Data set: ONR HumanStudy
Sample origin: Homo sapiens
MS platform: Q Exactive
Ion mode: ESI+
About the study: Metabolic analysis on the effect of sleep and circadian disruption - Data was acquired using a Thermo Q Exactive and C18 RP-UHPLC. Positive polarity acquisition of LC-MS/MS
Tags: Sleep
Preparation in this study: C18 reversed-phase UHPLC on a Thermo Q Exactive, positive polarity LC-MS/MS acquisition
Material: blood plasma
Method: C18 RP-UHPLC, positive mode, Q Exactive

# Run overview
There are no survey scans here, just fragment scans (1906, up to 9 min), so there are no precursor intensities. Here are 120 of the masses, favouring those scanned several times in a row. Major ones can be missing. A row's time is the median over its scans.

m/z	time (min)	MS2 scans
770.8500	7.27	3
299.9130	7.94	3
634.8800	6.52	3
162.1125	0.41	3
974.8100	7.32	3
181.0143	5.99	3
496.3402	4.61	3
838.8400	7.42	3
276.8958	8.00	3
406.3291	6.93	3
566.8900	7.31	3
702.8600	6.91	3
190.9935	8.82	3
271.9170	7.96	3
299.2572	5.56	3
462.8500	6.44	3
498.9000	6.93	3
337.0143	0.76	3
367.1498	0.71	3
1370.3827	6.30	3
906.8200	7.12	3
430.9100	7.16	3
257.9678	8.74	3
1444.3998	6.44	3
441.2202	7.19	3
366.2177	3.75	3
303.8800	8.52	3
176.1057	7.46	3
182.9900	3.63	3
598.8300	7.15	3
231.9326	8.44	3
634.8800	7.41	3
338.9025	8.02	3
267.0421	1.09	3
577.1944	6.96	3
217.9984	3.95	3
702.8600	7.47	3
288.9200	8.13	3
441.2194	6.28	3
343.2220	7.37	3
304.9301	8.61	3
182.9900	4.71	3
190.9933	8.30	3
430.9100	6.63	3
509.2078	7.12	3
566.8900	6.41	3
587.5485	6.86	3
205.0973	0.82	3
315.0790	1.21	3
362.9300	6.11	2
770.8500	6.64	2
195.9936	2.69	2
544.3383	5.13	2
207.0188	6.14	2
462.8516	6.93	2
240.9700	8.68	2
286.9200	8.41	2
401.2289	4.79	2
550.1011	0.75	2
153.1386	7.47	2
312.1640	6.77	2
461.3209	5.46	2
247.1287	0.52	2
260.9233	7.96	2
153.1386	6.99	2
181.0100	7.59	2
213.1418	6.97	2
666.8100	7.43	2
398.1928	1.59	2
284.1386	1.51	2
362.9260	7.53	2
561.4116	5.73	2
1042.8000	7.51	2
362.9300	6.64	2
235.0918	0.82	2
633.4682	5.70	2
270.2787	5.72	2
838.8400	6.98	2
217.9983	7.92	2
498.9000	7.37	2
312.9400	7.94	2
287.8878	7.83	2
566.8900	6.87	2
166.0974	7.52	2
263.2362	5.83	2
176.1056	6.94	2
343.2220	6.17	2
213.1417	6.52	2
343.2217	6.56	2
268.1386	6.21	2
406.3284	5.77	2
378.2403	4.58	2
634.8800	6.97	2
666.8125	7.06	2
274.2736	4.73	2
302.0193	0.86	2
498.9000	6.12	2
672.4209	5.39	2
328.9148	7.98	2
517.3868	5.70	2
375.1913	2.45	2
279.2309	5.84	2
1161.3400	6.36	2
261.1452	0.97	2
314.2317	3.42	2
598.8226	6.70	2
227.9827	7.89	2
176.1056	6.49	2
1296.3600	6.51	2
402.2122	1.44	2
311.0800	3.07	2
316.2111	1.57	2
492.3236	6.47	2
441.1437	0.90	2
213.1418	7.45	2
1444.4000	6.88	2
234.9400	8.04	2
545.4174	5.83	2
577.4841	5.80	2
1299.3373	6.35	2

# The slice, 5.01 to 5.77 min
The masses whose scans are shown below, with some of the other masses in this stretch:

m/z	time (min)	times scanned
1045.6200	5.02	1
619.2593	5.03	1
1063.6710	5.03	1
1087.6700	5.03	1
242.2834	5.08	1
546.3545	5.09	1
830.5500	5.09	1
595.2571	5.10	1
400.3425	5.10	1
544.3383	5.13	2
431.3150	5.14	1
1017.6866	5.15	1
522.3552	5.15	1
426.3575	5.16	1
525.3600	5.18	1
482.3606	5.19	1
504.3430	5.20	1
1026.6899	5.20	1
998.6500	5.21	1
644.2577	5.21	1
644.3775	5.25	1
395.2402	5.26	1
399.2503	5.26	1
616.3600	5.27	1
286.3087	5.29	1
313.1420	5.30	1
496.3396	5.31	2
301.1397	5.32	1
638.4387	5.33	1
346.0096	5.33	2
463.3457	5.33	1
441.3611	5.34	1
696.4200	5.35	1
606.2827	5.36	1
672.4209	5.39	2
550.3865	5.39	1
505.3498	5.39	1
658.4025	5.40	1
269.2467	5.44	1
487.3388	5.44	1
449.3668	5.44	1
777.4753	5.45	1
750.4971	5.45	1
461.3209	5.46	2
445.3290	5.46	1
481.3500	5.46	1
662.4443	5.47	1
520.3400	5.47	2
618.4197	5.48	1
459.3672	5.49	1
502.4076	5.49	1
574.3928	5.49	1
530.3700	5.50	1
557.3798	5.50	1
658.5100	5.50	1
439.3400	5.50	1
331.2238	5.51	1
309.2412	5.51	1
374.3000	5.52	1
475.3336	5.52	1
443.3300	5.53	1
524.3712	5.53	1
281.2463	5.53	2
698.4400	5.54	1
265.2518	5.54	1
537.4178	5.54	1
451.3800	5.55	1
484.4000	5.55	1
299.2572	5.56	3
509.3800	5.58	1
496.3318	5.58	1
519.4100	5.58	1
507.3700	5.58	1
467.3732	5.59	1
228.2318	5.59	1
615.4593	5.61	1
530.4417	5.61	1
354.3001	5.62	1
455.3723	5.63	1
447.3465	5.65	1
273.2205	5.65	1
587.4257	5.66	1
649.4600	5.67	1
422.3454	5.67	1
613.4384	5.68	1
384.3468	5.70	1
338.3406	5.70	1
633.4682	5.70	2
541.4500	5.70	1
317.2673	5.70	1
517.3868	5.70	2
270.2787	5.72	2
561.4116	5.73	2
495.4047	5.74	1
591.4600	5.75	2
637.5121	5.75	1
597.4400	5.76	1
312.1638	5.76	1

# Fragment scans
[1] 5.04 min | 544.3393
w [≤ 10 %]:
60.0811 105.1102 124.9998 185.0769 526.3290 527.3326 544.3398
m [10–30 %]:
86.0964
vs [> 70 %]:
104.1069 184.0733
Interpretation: lysophosphatidylcholine; LPC 20:4; C28H50NO7P; [M+H]+.
Peak formulas, by exact mass:
- m/z 60.0811 C3H10N+
- m/z 86.0964 C5H12N+
- m/z 104.1069 C5H14NO+
- m/z 124.9998 C2H6O4P+
- m/z 184.0733 C5H15NO4P+
- m/z 544.3398 precursor

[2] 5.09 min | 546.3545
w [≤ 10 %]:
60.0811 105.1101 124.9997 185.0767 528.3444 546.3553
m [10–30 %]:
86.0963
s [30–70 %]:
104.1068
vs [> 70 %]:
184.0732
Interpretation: LPC 20:3, C28H52NO7P, [M+H]+; lysophosphatidylcholine by its class-specific fragments.
Peak formulas, by exact mass:
- m/z 86.0963 C5H12N+
- m/z 104.1068 C5H14NO+
- m/z 124.9997 C2H6O4P+
- m/z 184.0732 C5H15NO4P+
- m/z 546.3553 precursor

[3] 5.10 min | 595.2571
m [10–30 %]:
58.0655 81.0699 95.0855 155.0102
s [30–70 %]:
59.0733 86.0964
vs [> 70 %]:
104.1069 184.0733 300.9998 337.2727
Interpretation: Fragments with one fitting formula: 104.1069 C5H14NO+, 95.0855 C7H11+, 86.0964 C5H12N+, 81.0699 C6H9+, 58.0655 C3H8N+. No formula scored well. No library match.

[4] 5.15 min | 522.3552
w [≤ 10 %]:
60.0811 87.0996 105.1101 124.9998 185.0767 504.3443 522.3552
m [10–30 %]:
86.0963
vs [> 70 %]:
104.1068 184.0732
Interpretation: Fragments are those of a lysophosphatidylcholine. Mass fits LPC 18:1, C26H52NO7P, as [M+H]+. The chain is known only by its carbons and double bonds.
Peak formulas, by exact mass:
- m/z 60.0811 C3H10N+
- m/z 86.0963 C5H12N+
- m/z 104.1068 C5H14NO+
- m/z 124.9998 C2H6O4P+
- m/z 184.0732 C5H15NO4P+
- m/z 522.3552 precursor

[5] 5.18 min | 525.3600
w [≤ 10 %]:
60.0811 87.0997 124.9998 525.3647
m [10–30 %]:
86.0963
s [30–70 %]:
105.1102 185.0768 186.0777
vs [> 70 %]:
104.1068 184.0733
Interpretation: Fragments with one fitting formula: 104.1068 C5H14NO+, 86.0963 C5H12N+, 60.0811 C3H10N+. No formula scored well. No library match.

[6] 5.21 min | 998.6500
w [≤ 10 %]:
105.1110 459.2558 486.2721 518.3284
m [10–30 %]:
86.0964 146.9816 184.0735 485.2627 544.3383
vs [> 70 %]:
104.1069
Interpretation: Fragments with one fitting formula: 104.1069 C5H14NO+, 86.0964 C5H12N+. No formula scored well. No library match.

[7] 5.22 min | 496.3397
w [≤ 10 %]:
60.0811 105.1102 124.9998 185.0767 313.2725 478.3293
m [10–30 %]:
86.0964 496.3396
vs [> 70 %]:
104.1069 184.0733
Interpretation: Fragments are those of a lysophosphatidylcholine. Mass fits LPC 16:0, C24H50NO7P, as [M+H]+.
Peak formulas, by exact mass:
- m/z 60.0811 C3H10N+
- m/z 86.0964 C5H12N+
- m/z 104.1069 C5H14NO+
- m/z 124.9998 C2H6O4P+
- m/z 184.0733 C5H15NO4P+
- m/z 478.3293 C24H49NO6P+ (loss of H2O)
- m/z 496.3396 precursor

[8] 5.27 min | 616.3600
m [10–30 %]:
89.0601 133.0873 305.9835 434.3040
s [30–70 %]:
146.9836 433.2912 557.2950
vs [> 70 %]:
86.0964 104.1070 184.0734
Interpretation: Ion formula C29H56NNaO9P+; adduct and structure open. Likely class: Glycerophospholipids. Another ion of the same compound would help confirm this.
Peak formulas, by exact mass:
- m/z 86.0964 C5H12N+
- m/z 89.0601 C4H9O2+
- m/z 104.1070 C5H14NO+
- m/z 146.9836 C4H4O4P+
- m/z 433.2912 C24H42NaO5+

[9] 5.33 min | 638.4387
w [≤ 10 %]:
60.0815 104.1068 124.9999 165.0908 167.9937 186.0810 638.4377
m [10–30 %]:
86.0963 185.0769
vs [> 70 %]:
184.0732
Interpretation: Tentatively the lipid PC O-24:1;O2 (C32H64NO9P, [M+H]+).
Peak formulas, by exact mass:
- m/z 86.0963 C5H12N+
- m/z 184.0732 C5H15NO4P+
- m/z 638.4377 precursor

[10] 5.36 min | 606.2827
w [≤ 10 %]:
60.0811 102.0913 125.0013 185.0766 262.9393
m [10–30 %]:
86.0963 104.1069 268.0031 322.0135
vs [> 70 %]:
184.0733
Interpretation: Fragments with one fitting formula: 104.1069 C5H14NO+, 86.0963 C5H12N+. No formula scored well. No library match.

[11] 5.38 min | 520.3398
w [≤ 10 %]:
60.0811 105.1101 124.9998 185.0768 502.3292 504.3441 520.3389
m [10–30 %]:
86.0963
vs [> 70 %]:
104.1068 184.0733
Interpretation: lysophosphatidylcholine; LPC 18:2; C26H50NO7P; [M+H]+.
Peak formulas, by exact mass:
- m/z 60.0811 C3H10N+
- m/z 86.0963 C5H12N+
- m/z 104.1068 C5H14NO+
- m/z 124.9998 C2H6O4P+
- m/z 184.0733 C5H15NO4P+
- m/z 520.3389 precursor

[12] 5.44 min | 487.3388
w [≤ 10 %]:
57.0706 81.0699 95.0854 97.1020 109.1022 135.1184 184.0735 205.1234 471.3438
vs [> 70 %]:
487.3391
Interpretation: Fragments with one fitting formula: 97.1020 C7H13+, 95.0854 C7H11+, 81.0699 C6H9+, 57.0706 C4H9+. No formula scored well. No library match.

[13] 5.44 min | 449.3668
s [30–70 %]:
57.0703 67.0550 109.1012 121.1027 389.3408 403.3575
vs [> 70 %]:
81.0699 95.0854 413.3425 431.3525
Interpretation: Fragments with one fitting formula: 109.1012 C8H13+, 95.0854 C7H11+, 81.0699 C6H9+, 67.0550 C5H7+, 57.0703 C4H9+. No formula scored well. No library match.

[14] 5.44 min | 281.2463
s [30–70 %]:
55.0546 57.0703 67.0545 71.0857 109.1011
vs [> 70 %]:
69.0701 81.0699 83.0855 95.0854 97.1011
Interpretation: Ion formula C18H33O2+; adduct and structure open. Likely class: Fatty Acyls.
Peak formulas, by exact mass:
- m/z 55.0546 C4H7+
- m/z 57.0703 C4H9+
- m/z 67.0545 C5H7+
- m/z 69.0701 C5H9+
- m/z 71.0857 C5H11+
- m/z 81.0699 C6H9+
- m/z 83.0855 C6H11+
- m/z 95.0854 C7H11+
- m/z 97.1011 C7H13+
- m/z 109.1011 C8H13+

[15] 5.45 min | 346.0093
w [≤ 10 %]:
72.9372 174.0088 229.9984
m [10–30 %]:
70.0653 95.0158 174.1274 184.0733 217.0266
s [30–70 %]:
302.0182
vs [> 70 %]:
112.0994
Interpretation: Mass differences fit CO2 to 302.0182. Fragments with one fitting formula: 70.0653 C4H8N+. No formula scored well. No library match.

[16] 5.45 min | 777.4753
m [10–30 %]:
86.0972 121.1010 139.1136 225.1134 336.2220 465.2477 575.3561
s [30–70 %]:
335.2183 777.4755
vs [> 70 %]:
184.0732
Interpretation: Fragments with one fitting formula: 121.1010 C9H13+, 86.0972 C5H12N+. No formula scored well. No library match.

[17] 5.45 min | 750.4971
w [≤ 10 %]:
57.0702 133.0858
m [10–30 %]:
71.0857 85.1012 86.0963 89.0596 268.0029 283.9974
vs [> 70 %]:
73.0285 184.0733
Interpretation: Fragments with one fitting formula: 89.0596 C4H9O2+, 86.0963 C5H12N+, 85.1012 C6H13+, 73.0285 C3H5O2+, 71.0857 C5H11+, 57.0702 C4H9+. No formula scored well. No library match.

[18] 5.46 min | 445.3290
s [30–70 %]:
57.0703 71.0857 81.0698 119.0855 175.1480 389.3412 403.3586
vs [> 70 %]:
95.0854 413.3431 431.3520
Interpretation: Best ion formula, uncertain: C28H45O4+. A better scan would help confirm this.
Peak formulas, by exact mass:
- m/z 57.0703 C4H9+
- m/z 71.0857 C5H11+
- m/z 81.0698 C6H9+
- m/z 95.0854 C7H11+
- m/z 119.0855 C9H11+
- m/z 175.1480 C13H19+
- m/z 389.3412 C26H45O2+ (loss of C2O2)

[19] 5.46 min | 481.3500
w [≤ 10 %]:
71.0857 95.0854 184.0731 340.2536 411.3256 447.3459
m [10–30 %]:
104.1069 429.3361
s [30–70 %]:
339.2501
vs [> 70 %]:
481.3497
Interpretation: Best ion formula, uncertain: C26H50NaO6+.
Peak formulas, by exact mass:
- m/z 71.0857 C5H11+
- m/z 95.0854 C7H11+
- m/z 339.2501 C18H36NaO4+
- m/z 481.3497 precursor

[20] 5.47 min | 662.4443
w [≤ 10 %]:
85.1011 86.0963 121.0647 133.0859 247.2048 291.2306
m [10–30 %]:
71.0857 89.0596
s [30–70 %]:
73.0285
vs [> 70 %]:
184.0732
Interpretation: Fragments with one fitting formula: 89.0596 C4H9O2+, 86.0963 C5H12N+, 85.1011 C6H13+, 73.0285 C3H5O2+, 71.0857 C5H11+. No formula scored well. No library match.

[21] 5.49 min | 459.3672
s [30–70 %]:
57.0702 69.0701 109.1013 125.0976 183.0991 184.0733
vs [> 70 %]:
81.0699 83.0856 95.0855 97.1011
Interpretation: Fragments with one fitting formula: 109.1013 C8H13+, 97.1011 C7H13+, 95.0855 C7H11+, 83.0856 C6H11+, 81.0699 C6H9+, 69.0701 C5H9+, 57.0702 C4H9+. Tentative formulas, best first: C26H51O6+ 0.32. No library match.

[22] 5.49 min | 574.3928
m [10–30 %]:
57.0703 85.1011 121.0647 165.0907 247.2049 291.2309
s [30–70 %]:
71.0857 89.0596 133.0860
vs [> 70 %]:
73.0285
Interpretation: Tentatively CCCCCCCCCc1ccc(OCCOCCOCCOCCOCCOCCOCCC(=O)O)cc1 or a related isomer (C30H52O9, [M+NH4]+).
Candidates for C30H52O9 [M+NH4]+, with the chance of each:
- CCCCCCCCCc1ccc(OCCOCCOCCOCCOCCOCCOCCC(=O)O)cc1, p=21%
- CCCCCCCCCc1ccc(OCCOCCOCCOCCOCCOCCOCCOC=O)cc1 (in silico), p=5%
- not listed, p=74%
Peak formulas, by exact mass:
- m/z 57.0703 C4H9+
- m/z 71.0857 C5H11+
- m/z 73.0285 C3H5O2+
- m/z 85.1011 C6H13+
- m/z 89.0596 C4H9O2+
- m/z 121.0647 C8H9O+
- m/z 133.0860 C6H13O3+
- m/z 165.0907 C10H13O2+
- m/z 247.2049 C17H27O+
- m/z 291.2309 C19H31O2+

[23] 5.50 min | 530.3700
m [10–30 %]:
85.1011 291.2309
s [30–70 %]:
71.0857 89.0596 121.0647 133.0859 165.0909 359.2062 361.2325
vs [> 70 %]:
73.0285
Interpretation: Tentatively CCCCCCCCc1ccc(OCCOCCOCCOCCOCCOCCOCC=O)cc1 or a related isomer (C28H48O8, [M+NH4]+).
Peak formulas, by exact mass:
- m/z 71.0857 C5H11+
- m/z 73.0285 C3H5O2+
- m/z 85.1011 C6H13+
- m/z 121.0647 C8H9O+
- m/z 165.0909 C10H13O2+
- m/z 291.2309 C19H31O2+
- m/z 359.2062 C18H31O7+

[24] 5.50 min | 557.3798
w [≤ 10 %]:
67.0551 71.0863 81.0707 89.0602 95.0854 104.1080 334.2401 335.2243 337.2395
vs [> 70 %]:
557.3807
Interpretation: Fragments with one fitting formula: 104.1080 C5H14NO+, 95.0854 C7H11+, 89.0602 C4H9O2+, 81.0707 C6H9+, 71.0863 C5H11+, 67.0551 C5H7+. No formula scored well. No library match.

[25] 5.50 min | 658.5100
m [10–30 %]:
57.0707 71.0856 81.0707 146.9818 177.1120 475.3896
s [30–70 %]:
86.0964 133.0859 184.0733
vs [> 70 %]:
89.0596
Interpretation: Fragments with one fitting formula: 89.0596 C4H9O2+, 86.0964 C5H12N+, 81.0707 C6H9+, 71.0856 C5H11+, 57.0707 C4H9+. No formula scored well. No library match.

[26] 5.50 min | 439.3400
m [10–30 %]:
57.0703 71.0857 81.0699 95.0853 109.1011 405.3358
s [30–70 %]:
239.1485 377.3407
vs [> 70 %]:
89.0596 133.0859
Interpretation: Best ion formula, uncertain: C26H47O5+. A better scan would help confirm this.
Candidates for C26H46O5 [M+H]+, with the chance of each:
- CCCCCC(=O)C=CC=C(CCCCC(CCC(=O)O)CCC(C)C)CC(O)CO (in silico), p=12%
- CCCCCC1C=CC(CCCCCC(C(=O)O)C(O)CCC2(O)CCCC2)C(O)C1, p=3%
- not listed, p=85%
Peak formulas, by exact mass:
- m/z 57.0703 C4H9+
- m/z 71.0857 C5H11+
- m/z 81.0699 C6H9+
- m/z 95.0853 C7H11+
- m/z 109.1011 C8H13+
- m/z 377.3407 C25H45O2+ (loss of CH2O3)

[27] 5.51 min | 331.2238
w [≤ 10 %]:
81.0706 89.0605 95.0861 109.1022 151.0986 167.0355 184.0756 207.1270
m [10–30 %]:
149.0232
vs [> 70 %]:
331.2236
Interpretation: Ion formula C19H32NaO3+; adduct and structure open. Another ion of the same compound would help confirm this.

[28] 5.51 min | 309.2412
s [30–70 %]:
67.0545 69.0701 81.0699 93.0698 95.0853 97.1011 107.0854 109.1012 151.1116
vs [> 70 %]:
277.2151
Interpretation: Tentatively the lipid FA 18:3;O methyl ester (C19H32O3, [M+H]+).
Peak formulas, by exact mass:
- m/z 67.0545 C5H7+
- m/z 69.0701 C5H9+
- m/z 81.0699 C6H9+
- m/z 93.0698 C7H9+
- m/z 95.0853 C7H11+
- m/z 97.1011 C7H13+
- m/z 107.0854 C8H11+
- m/z 109.1012 C8H13+
- m/z 151.1116 C10H15O+
- m/z 277.2151 C18H29O2+ (loss of CH4O)

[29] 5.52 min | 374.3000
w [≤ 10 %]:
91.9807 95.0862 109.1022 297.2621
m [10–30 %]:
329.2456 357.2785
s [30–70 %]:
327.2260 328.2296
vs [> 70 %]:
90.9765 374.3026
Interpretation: Fragments with one fitting formula: 95.0862 C7H11+. No formula scored well. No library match.

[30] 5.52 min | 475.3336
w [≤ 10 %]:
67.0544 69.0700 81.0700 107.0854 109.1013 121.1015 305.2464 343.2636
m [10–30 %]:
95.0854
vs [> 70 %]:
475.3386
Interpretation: Fragments with one fitting formula: 121.1015 C9H13+, 109.1013 C8H13+, 107.0854 C8H11+, 95.0854 C7H11+, 81.0700 C6H9+, 69.0700 C5H9+, 67.0544 C5H7+. Tentative formulas, best first: C29H48O3P+ 0.09. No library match.

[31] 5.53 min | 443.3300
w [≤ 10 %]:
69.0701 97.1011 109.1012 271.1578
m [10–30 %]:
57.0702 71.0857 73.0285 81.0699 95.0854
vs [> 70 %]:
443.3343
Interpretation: Fragments with one fitting formula: 109.1012 C8H13+, 97.1011 C7H13+, 95.0854 C7H11+, 81.0699 C6H9+, 73.0285 C3H5O2+, 71.0857 C5H11+, 69.0701 C5H9+, 57.0702 C4H9+. No formula scored well. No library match.

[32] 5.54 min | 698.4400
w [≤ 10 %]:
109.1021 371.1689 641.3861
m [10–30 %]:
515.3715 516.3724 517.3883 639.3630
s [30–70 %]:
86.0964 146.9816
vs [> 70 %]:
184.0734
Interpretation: Best ion formula, uncertain: C35H66NNaO9P+. A better scan would help confirm this.
Peak formulas, by exact mass:
- m/z 86.0964 C5H12N+
- m/z 109.1021 C8H13+
- m/z 146.9816 C2H5NaO4P+
- m/z 639.3630 C32H57NaO9P+ (loss of C3H9N)

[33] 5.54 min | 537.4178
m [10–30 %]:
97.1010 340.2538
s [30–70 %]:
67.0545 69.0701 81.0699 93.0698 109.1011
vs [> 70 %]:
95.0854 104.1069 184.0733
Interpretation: Fragments with one fitting formula: 109.1011 C8H13+, 104.1069 C5H14NO+, 97.1010 C7H13+, 95.0854 C7H11+, 93.0698 C7H9+, 81.0699 C6H9+, 69.0701 C5H9+, 67.0545 C5H7+. No formula scored well. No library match.

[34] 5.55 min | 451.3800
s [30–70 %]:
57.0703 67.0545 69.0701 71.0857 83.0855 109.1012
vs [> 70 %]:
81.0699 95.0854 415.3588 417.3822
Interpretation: Best ion formula, uncertain: C28H51O4+. A better scan would help confirm this.
Peak formulas, by exact mass:
- m/z 57.0703 C4H9+
- m/z 67.0545 C5H7+
- m/z 69.0701 C5H9+
- m/z 71.0857 C5H11+
- m/z 81.0699 C6H9+
- m/z 83.0855 C6H11+
- m/z 95.0854 C7H11+
- m/z 109.1012 C8H13+
- m/z 415.3588 C28H47O2+ (loss of 2 H2O)

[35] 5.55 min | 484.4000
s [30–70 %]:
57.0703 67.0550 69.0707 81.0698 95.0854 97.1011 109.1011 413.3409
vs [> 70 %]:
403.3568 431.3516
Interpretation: Likely formula C28H50O5 ([M+NH4]+, ion C28H54NO5+).
Peak formulas, by exact mass:
- m/z 57.0703 C4H9+
- m/z 67.0550 C5H7+
- m/z 69.0707 C5H9+
- m/z 81.0698 C6H9+
- m/z 95.0854 C7H11+
- m/z 97.1011 C7H13+
- m/z 109.1011 C8H13+
- m/z 403.3568 C27H47O2+
- m/z 413.3409 C28H45O2+
- m/z 431.3516 C28H47O3+ (loss of 2 H2O + NH3)

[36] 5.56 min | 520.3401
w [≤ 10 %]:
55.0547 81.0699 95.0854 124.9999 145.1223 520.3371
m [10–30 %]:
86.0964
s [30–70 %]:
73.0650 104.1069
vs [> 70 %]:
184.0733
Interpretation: LPC 18:2, C26H50NO7P, [M+H]+; lysophosphatidylcholine by its class-specific fragments.
Peak formulas, by exact mass:
- m/z 55.0547 C4H7+
- m/z 73.0650 C4H9O+
- m/z 81.0699 C6H9+
- m/z 86.0964 C5H12N+
- m/z 95.0854 C7H11+
- m/z 104.1069 C5H14NO+
- m/z 124.9999 C2H6O4P+
- m/z 145.1223 C8H17O2+
- m/z 184.0733 C5H15NO4P+
- m/z 520.3371 precursor

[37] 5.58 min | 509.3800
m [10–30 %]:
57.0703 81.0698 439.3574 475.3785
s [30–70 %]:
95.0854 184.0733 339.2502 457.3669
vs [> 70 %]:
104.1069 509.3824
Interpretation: Fragments with one fitting formula: 104.1069 C5H14NO+, 95.0854 C7H11+, 81.0698 C6H9+, 57.0703 C4H9+. No formula scored well. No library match.

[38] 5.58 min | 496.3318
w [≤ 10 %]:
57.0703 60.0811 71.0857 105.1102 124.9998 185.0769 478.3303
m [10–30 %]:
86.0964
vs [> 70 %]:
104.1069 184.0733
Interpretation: Fragments with one fitting formula: 104.1069 C5H14NO+, 86.0964 C5H12N+. No formula scored well. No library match.

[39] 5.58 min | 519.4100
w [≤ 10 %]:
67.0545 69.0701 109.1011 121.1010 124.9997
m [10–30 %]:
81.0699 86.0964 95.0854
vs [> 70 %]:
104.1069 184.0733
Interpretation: Fragments with one fitting formula: 121.1010 C9H13+, 109.1011 C8H13+, 104.1069 C5H14NO+, 95.0854 C7H11+, 86.0964 C5H12N+, 81.0699 C6H9+, 69.0701 C5H9+, 67.0545 C5H7+. No formula scored well. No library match.

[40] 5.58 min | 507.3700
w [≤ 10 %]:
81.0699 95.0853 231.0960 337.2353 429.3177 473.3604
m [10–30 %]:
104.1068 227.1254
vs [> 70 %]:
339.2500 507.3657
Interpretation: Fragments with one fitting formula: 104.1068 C5H14NO+, 95.0853 C7H11+, 81.0699 C6H9+. No formula scored well. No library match.

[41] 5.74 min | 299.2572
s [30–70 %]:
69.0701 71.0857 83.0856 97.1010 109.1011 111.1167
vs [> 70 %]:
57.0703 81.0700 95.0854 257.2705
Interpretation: Ion formula C18H35O3+; adduct and structure open. Likely class: Fatty Acyls.
Peak formulas, by exact mass:
- m/z 57.0703 C4H9+
- m/z 69.0701 C5H9+
- m/z 71.0857 C5H11+
- m/z 81.0700 C6H9+
- m/z 83.0856 C6H11+
- m/z 95.0854 C7H11+
- m/z 97.1010 C7H13+
- m/z 109.1011 C8H13+
- m/z 111.1167 C8H15+

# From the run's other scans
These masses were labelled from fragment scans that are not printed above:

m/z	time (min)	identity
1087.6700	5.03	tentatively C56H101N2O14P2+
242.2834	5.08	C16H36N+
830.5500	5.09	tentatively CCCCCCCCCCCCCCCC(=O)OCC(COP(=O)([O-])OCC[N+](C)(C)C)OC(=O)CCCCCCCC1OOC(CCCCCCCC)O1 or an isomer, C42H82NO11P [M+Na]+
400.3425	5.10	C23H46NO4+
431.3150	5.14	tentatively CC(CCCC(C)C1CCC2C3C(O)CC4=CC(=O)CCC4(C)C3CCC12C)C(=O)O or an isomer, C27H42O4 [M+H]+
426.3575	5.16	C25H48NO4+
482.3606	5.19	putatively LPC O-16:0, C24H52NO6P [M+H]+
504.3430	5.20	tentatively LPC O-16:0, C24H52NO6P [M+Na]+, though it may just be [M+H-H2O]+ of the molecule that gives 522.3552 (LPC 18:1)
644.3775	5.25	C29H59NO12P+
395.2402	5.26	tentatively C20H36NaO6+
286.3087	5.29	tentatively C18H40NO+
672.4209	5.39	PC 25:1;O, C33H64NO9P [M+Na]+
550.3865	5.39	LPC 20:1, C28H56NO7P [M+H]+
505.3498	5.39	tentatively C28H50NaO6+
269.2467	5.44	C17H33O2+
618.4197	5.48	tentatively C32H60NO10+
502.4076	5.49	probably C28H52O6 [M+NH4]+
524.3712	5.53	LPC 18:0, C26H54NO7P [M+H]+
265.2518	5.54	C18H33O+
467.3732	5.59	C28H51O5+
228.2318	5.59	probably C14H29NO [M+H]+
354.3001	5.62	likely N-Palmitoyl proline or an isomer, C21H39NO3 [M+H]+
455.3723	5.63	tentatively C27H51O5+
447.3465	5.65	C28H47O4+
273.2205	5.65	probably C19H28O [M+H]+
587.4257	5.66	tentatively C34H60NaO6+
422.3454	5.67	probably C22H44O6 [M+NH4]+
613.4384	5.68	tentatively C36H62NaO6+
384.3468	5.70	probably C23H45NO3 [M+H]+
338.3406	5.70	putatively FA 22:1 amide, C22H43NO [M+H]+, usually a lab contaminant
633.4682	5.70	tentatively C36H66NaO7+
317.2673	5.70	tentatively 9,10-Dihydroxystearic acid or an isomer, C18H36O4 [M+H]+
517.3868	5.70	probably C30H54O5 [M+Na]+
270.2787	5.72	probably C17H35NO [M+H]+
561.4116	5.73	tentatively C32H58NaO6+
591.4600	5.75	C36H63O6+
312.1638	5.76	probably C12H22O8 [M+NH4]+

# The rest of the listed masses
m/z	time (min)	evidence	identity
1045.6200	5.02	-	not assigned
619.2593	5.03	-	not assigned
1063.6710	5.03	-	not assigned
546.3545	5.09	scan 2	LPC 20:3, C28H52NO7P [M+H]+
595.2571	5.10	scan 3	not assigned
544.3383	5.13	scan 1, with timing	LPC 20:4, C28H50NO7P [M+H]+, though it may just be [M+Na]+ of the molecule that gives 522.3552 (LPC 18:1)
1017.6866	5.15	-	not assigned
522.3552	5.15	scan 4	LPC 18:1, C26H52NO7P [M+H]+
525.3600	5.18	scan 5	not assigned
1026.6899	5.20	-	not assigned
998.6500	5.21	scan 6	not assigned
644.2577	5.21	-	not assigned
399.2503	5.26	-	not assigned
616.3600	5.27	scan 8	probably C29H56NNaO9P+
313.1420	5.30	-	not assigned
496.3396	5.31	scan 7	LPC 16:0, C24H50NO7P [M+H]+
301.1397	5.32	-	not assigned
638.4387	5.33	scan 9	tentatively PC O-24:1;O2, C32H64NO9P [M+H]+
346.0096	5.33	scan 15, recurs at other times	not assigned (perhaps background, or a peak's tail)
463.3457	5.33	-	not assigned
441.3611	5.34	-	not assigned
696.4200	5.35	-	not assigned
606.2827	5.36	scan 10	not assigned
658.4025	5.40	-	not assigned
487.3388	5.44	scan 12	not assigned
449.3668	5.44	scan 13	not assigned
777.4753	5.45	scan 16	not assigned
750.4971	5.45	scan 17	not assigned
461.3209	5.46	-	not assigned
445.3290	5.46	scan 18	tentatively C28H45O4+
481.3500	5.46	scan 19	tentatively C26H50NaO6+
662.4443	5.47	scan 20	not assigned
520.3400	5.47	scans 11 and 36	LPC 18:2, C26H50NO7P [M+H]+
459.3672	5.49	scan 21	not assigned
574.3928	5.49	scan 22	tentatively CCCCCCCCCc1ccc(OCCOCCOCCOCCOCCOCCOCCC(=O)O)cc1 or an isomer, C30H52O9 [M+NH4]+, usually a lab contaminant
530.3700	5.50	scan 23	tentatively CCCCCCCCc1ccc(OCCOCCOCCOCCOCCOCCOCC=O)cc1 or an isomer, C28H48O8 [M+NH4]+, usually a lab contaminant
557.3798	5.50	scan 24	not assigned
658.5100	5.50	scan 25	not assigned
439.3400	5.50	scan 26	tentatively C26H47O5+
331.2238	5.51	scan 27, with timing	probably [M+Na]+ of the molecule that gives 309.2412 (tentatively FA 18:3;O methyl ester)
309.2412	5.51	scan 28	tentatively FA 18:3;O methyl ester, C19H32O3 [M+H]+
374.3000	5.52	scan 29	not assigned
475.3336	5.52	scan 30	not assigned
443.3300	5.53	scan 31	not assigned
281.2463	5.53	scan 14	C18H33O2+
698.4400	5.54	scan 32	tentatively C35H66NNaO9P+
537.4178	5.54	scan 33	not assigned
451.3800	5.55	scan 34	tentatively C28H51O4+
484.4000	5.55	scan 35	probably C28H50O5 [M+NH4]+
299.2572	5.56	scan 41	C18H35O3+
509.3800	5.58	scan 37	not assigned
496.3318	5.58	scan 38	not assigned
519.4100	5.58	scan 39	not assigned
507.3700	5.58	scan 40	not assigned
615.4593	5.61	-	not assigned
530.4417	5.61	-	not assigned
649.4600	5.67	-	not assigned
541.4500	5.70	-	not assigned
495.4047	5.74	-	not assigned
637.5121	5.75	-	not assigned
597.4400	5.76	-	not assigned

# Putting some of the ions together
- At 5.51 min, 2 masses probably come from one molecule, tentatively FA 18:3;O methyl ester (C19H32O3): 309.2412 [M+H]+ and 331.2238 [M+Na]+.